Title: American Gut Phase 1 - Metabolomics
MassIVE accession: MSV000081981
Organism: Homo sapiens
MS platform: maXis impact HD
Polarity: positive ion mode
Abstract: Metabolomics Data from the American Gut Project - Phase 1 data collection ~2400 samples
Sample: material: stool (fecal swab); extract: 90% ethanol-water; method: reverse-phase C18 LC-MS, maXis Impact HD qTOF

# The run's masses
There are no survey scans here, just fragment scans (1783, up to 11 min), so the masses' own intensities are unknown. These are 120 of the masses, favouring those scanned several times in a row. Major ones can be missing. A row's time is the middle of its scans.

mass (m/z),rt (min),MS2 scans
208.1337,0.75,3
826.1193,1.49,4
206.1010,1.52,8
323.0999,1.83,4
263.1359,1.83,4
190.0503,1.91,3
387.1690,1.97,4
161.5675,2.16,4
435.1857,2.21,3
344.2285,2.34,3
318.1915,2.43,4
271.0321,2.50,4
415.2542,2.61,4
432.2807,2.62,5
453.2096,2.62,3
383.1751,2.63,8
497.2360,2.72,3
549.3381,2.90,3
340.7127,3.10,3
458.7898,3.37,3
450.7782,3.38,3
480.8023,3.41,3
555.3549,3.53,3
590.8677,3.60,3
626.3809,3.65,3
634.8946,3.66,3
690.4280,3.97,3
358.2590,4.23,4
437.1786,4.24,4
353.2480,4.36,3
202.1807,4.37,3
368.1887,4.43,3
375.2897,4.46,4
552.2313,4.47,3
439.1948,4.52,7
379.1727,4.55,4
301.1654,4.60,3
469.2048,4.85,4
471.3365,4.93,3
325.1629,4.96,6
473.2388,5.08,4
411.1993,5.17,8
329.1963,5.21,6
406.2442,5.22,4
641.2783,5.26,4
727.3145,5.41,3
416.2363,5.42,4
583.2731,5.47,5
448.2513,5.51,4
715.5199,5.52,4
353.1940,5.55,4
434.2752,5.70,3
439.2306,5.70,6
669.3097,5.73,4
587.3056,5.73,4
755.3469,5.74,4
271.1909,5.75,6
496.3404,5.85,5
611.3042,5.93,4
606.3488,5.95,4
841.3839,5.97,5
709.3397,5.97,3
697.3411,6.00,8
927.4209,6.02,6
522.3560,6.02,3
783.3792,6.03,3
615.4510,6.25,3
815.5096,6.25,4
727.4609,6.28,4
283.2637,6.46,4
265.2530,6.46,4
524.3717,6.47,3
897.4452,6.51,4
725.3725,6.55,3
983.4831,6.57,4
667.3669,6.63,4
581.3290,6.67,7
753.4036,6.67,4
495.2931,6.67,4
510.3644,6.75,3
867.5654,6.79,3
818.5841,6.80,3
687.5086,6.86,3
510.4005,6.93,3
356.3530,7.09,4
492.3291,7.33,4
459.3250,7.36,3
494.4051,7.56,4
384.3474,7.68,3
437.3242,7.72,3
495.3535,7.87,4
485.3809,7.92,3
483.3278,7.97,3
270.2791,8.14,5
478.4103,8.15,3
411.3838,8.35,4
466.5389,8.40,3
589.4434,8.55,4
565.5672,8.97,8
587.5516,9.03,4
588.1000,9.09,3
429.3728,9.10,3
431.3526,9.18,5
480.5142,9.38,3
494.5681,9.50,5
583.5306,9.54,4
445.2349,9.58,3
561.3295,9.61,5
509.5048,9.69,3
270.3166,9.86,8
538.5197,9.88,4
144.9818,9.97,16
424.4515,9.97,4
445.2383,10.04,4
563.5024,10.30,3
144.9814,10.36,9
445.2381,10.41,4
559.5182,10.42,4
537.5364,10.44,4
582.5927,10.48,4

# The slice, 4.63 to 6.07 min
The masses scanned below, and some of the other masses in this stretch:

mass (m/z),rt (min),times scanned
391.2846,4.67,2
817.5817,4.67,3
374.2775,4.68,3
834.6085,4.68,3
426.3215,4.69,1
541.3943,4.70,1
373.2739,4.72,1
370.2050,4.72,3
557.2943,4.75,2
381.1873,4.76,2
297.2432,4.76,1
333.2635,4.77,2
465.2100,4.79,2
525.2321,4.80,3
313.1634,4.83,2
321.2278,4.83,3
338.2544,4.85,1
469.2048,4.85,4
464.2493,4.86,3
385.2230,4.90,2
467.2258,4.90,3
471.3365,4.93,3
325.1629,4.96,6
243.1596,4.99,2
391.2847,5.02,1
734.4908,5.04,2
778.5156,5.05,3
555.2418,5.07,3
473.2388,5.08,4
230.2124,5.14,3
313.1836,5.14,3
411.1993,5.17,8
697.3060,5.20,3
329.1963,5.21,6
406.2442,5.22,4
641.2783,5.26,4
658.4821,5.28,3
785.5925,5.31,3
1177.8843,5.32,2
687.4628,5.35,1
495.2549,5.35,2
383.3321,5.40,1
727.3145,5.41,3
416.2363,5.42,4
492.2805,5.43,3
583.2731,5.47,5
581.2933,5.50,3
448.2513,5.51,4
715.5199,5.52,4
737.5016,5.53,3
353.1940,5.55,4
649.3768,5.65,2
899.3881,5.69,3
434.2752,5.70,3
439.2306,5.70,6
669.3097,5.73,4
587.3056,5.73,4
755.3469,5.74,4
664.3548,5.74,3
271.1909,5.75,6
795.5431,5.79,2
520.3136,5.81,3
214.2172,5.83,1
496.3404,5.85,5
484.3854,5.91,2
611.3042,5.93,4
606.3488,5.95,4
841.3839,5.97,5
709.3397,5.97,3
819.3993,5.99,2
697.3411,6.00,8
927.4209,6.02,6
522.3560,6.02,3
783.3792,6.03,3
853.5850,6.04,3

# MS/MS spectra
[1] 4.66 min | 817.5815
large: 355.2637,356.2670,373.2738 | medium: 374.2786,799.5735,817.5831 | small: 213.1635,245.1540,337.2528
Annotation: Composition C48H81O10+; not identified further. Likely class: Steroids and steroid derivatives.

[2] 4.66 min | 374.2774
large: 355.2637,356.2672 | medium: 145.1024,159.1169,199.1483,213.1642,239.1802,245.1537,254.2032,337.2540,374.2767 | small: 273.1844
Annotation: Composition C24H37O3+; not identified further. The selected precursor is its M+1 isotope peak.

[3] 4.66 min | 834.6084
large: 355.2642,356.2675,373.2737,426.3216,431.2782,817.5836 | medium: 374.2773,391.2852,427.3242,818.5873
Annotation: Composition C48H84NO10+; not identified further. Likely class: Steroids and steroid derivatives.

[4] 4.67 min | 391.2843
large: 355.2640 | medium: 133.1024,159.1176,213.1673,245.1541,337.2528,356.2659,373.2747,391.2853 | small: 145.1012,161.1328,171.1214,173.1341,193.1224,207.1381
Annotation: Neutral formula C24H40O5 ([M+H-H2O]+); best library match cholic acid, SMILES CC(CCC(=O)O)C1CCC2C3C(O)CC4CC(O)CCC4(C)C3CC(O)C12C. Ambiguous: CC(CCC(=O)O)C1CCC2(O)C3C(O)CC4CC(O)CCC4(C)C3CCC12C fits too.

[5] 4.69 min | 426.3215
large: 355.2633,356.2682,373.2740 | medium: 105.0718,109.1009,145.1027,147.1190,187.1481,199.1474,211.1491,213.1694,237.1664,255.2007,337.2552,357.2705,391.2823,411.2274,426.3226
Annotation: Appears at about the same time as scan 4, and the two masses fit one molecule, C24H40O5, as [M+H-H2O]+ there and [M+NH4]+ here. Likely cholic acid, CC(CCC(=O)O)C1CCC2C3C(O)CC4CC(O)CCC4(C)C3CC(O)C12C or a close isomer (C24H40O5, [M+NH4]+). Likely class: Steroids and steroid derivatives. A better scan would help confirm this.
Chance of each structure for C24H40O5 [M+NH4]+: cholic acid, CC(CCC(=O)O)C1CCC2C3C(O)CC4CC(O)CCC4(C)C3CC(O)C12C (9%); 1,3,12-Trihydroxycholan-24-oic acid, CC(CCC(=O)O)C1CCC2C3CCC4CC(O)CC(O)C4(C)C3CC(O)C12C (8%); 1beta,3alpha,7alpha-Trihydroxy-5beta-cholan-24-oic Acid, CC(CCC(=O)O)C1CCC2C3C(O)CC4CC(O)CC(O)C4(C)C3CCC12C (6%); avicholic acid, CC(CCC(=O)O)C1C(O)CC2C3C(O)CC4CC(O)CCC4(C)C3CCC21C (3%); other (74%)

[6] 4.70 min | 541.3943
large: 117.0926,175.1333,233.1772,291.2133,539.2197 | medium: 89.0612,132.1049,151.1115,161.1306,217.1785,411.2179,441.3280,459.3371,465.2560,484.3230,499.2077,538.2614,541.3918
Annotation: Composition C27H57O10+; not identified further. Some main peaks are unassigned, so the spectrum may be mixed.

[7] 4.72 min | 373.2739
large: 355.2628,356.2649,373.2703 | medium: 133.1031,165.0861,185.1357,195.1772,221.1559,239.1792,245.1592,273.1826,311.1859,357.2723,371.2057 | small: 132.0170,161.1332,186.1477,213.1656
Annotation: Appears at about the same time as scan 4, and the two masses fit one molecule, C24H40O5, as [M+H-H2O]+ there and [M+H-2H2O]+ here. That would make the ion C24H37O3+.

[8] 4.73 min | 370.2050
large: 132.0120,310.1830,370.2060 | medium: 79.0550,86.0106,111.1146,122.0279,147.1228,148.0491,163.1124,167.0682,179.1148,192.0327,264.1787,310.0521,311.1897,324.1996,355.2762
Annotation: Best ion formula, uncertain: C19H32NO4S+.

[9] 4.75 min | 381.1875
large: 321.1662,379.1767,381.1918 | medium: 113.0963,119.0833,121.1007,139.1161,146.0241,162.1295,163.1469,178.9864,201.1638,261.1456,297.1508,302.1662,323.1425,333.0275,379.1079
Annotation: Losses from the precursor: C2H4O2 to 321.1662. By mass alone: 113.0963 C7H13O+.

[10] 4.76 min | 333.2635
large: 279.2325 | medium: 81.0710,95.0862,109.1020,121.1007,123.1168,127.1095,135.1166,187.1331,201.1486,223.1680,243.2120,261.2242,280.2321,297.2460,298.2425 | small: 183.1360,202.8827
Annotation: Likely formula C18H36O5 ([M+H]+, ion C18H37O5+). Likely class: Fatty Acyls.
Chance of each structure for C18H36O5 [M+H]+: 10,11,12-trihydroxyoctadecanoic acid, CCCCCCC(O)C(O)C(O)CCCCCCCCC(=O)O (9%); 9,11,12-trihydroxyoctadecanoic acid, CCCCCCC(O)C(O)CC(O)CCCCCCCC(=O)O (4%); 9,10,12-trihydroxyoctadecanoic acid, CCCCCCC(O)CC(O)C(O)CCCCCCCC(=O)O (4%); Isophloionolic acid, O=C(O)CCCCCCCC(O)C(O)CCCCCCCCO (3%); other (80%)

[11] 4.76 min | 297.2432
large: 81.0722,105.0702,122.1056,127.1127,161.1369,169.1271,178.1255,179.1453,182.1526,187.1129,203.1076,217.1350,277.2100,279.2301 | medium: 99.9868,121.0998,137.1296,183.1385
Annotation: Composition C18H33O3+; not identified further. A better scan would help confirm this. Some main peaks are unassigned, so the spectrum may be mixed.

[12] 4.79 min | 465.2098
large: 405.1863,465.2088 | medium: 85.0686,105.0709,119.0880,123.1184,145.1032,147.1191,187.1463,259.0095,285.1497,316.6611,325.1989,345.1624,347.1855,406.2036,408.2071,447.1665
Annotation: No confident match or formula.

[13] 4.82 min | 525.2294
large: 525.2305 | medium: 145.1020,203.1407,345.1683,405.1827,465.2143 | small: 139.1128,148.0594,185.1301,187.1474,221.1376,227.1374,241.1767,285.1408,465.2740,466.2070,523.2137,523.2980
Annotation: Best ion formula, uncertain: C24H38NaO11+. A better scan would help confirm this.

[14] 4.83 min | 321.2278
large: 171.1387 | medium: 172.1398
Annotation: Likely 2-[2-[2-(2-hydroxyethoxy)ethoxy]ethoxy]ethyl octanoate, CCCCCCCC(=O)OCCOCCOCCOCCO (C16H32O6, [M+H]+). Likely class: Fatty Acyls.
Chance of each structure for C16H32O6 [M+H]+: 2-[2-[2-(2-hydroxyethoxy)ethoxy]ethoxy]ethyl octanoate, CCCCCCCC(=O)OCCOCCOCCOCCO (81%); other (19%)

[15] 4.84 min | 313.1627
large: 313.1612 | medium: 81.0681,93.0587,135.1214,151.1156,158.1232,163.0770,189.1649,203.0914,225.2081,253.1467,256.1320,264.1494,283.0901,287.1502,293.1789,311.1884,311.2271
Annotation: Best ion formula, uncertain: C14H26NaO6+. Another ion of the same compound would help confirm this.

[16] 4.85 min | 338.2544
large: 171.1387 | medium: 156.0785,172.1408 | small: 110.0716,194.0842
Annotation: Appears at about the same time as scan 14, and the two masses fit one molecule, C16H32O6, as [M+H]+ there and [M+NH4]+ here. That would make the ion C16H36NO6+.

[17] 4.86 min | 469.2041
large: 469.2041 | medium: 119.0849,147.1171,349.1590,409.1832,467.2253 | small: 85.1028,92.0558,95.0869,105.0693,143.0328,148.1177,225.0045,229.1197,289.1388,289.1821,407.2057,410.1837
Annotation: Best ion formula, uncertain: C21H34NaO10+. A better scan would help confirm this.

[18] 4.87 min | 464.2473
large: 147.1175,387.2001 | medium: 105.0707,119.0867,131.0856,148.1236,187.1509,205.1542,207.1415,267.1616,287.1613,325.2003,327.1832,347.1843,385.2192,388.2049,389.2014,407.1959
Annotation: Likely formula C21H34O10 ([M+NH4]+, ion C21H38NO10+). A better scan would help confirm this.

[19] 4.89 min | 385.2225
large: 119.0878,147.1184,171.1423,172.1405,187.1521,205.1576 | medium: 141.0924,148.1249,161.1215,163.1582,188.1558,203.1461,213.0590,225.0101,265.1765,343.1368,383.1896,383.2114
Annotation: Best ion formula, uncertain: C20H33O7+. A better scan would help confirm this. Some main peaks are unassigned, so the spectrum may be mixed.

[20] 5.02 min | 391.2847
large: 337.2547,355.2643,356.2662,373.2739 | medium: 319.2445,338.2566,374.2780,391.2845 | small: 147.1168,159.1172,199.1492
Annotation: Composition C24H39O4+; not identified further. Likely class: Steroids and steroid derivatives.

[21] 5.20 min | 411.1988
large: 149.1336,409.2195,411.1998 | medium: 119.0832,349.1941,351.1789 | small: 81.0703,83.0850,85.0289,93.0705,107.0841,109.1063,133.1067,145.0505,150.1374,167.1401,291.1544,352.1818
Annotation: Likely formula C19H32O8 ([M+Na]+, ion C19H32NaO8+).

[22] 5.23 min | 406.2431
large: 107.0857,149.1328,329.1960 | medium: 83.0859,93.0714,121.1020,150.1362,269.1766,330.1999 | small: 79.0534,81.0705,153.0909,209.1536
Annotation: Appears at about the same time as scan 21, and together they fit one molecule, C19H32O8, as [M+Na]+ there and [M+NH4]+ here. That would make the ion C19H36NO8+.

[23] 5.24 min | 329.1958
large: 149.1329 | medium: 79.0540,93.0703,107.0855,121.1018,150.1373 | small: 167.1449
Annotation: Likely formula C17H28O6 ([M+H]+, ion C17H29O6+). Likely class: Carboxylic acids and derivatives.

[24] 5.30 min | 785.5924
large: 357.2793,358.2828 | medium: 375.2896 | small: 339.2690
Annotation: Composition C48H81O8+; not identified further. Likely class: Steroids and steroid derivatives.

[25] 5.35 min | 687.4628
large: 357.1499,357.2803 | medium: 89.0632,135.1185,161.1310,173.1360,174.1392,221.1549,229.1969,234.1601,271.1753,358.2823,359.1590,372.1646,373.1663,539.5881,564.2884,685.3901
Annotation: Unassigned.

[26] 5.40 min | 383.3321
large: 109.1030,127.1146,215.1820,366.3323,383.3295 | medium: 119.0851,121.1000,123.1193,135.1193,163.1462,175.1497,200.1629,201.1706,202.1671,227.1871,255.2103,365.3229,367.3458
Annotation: Losses from the precursor: H2O to 365.3229.

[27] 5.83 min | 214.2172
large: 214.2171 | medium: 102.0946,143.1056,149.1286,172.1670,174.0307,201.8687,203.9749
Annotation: Best ion formula, uncertain: C13H28NO+. A better scan would help confirm this.

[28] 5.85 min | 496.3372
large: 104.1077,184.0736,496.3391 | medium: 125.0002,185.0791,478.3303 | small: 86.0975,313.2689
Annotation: Level 3: LPC 16:0 | C24H50NO7P | [M+H]+.

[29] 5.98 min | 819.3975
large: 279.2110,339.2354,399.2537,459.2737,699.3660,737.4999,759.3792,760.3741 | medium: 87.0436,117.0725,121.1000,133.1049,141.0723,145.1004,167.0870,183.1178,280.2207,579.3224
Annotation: Best ion formula, uncertain: C39H63O18+. A better scan would help confirm this.

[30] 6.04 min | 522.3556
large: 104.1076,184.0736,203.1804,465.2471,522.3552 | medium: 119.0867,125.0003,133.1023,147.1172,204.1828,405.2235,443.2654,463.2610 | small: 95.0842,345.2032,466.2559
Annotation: Level 3: LPC 18:1 | C26H52NO7P | [M+H]+.

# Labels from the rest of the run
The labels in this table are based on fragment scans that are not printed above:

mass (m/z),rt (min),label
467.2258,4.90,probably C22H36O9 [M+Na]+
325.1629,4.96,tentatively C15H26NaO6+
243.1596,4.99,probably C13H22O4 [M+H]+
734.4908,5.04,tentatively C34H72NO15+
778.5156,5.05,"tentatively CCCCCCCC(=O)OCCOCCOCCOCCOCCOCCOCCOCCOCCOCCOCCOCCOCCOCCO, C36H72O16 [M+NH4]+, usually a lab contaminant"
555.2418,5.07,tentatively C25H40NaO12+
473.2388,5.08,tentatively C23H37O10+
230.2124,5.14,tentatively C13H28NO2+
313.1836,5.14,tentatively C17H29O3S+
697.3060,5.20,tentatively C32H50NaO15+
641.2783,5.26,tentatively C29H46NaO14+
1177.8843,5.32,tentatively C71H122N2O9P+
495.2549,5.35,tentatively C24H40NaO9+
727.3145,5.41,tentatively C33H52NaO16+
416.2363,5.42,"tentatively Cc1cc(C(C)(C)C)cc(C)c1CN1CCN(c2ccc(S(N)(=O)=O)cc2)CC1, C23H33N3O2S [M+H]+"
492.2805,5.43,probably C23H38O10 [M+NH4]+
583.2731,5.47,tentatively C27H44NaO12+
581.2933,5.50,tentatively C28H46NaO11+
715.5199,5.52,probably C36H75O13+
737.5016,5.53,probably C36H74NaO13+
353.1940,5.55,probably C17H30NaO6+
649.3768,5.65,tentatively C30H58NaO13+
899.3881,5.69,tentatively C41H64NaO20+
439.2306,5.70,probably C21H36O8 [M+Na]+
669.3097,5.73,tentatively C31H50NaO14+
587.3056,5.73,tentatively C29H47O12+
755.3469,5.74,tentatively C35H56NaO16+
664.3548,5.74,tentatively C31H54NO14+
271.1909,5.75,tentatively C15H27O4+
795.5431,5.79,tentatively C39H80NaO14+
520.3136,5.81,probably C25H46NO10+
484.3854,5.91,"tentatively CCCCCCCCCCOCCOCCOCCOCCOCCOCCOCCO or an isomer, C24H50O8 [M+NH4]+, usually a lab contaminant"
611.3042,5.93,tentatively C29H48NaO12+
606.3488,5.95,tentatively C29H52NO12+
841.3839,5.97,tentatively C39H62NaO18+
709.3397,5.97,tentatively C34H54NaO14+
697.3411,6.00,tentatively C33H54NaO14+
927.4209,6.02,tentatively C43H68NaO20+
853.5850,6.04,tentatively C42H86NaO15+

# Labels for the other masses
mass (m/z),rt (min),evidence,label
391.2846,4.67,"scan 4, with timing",probably [M+H-H2O]+ of the molecule that gives 426.3215 (likely cholic acid or an isomer)
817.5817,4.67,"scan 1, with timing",probably [2M+H]+ of the molecule that gives 426.3215 (likely cholic acid or an isomer)
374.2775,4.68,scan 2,perhaps an isotope peak of C24H37O3+
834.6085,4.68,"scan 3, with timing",probably [2M+NH4]+ of the molecule that gives 426.3215 (likely cholic acid or an isomer)
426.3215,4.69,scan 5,"likely cholic acid or an isomer, C24H40O5 [M+NH4]+"
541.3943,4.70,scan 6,probably C27H57O10+ (the spectrum may be mixed)
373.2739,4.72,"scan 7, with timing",probably [M+H-2H2O]+ of the molecule that gives 426.3215 (likely cholic acid or an isomer)
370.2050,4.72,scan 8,tentatively C19H32NO4S+
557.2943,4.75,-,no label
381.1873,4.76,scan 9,no label
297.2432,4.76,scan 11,probably C18H33O3+ (the spectrum may be mixed)
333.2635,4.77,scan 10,probably C18H36O5 [M+H]+
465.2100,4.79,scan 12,no label
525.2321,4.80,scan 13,tentatively C24H38NaO11+
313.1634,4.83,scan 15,tentatively C14H26NaO6+
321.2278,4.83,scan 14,"likely 2-[2-[2-(2-hydroxyethoxy)ethoxy]ethoxy]ethyl octanoate, C16H32O6 [M+H]+, usually a lab contaminant"
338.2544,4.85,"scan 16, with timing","probably [M+NH4]+ of the molecule that gives 321.2278 (C16H32O6), usually a lab contaminant"
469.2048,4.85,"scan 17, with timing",probably [M+Na]+ of the molecule that gives 464.2493 (C21H34O10)
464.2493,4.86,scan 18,probably C21H34O10 [M+NH4]+
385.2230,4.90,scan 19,tentatively C20H33O7+ (the spectrum may be mixed)
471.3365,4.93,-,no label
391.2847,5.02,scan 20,C24H39O4+
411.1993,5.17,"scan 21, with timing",probably [M+Na]+ of the molecule that gives 406.2442 (C19H32O8)
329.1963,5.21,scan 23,probably C17H28O6 [M+H]+
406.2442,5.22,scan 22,probably C19H32O8 [M+NH4]+
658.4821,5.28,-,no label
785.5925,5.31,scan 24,C48H81O8+
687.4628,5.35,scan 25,no label
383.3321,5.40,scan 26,no label
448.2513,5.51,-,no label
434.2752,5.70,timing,probably [M+NH4]+ of the molecule that gives 439.2306 (C21H36O8)
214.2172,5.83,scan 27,tentatively C13H28NO+
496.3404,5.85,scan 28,"LPC 16:0, C24H50NO7P [M+H]+"
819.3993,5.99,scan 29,tentatively C39H63O18+
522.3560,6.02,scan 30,"LPC 18:1, C26H52NO7P [M+H]+"
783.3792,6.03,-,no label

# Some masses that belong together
- At 4.69 min, 5 masses probably come from one molecule, likely cholic acid or an isomer (C24H40O5): 426.3215 [M+NH4]+, 391.2846 [M+H-H2O]+, 373.2739 [M+H-2H2O]+, 817.5817 [2M+H]+ and 834.6085 [2M+NH4]+.
- At 4.83 min, 2 masses probably come from one molecule, likely 2-[2-[2-(2-hydroxyethoxy)ethoxy]ethoxy]ethyl octanoate (C16H32O6), usually a lab contaminant: 321.2278 [M+H]+ and 338.2544 [M+NH4]+.
- At 4.86 min, 2 masses probably come from one molecule, C21H34O10: 464.2493 [M+NH4]+ and 469.2048 [M+Na]+.
- At 5.22 min, 2 masses probably come from one molecule, C19H32O8: 406.2442 [M+NH4]+ and 411.1993 [M+Na]+.
- At 5.70 min, 2 masses probably come from one molecule, C21H36O8: 439.2306 [M+Na]+ and 434.2752 [M+NH4]+.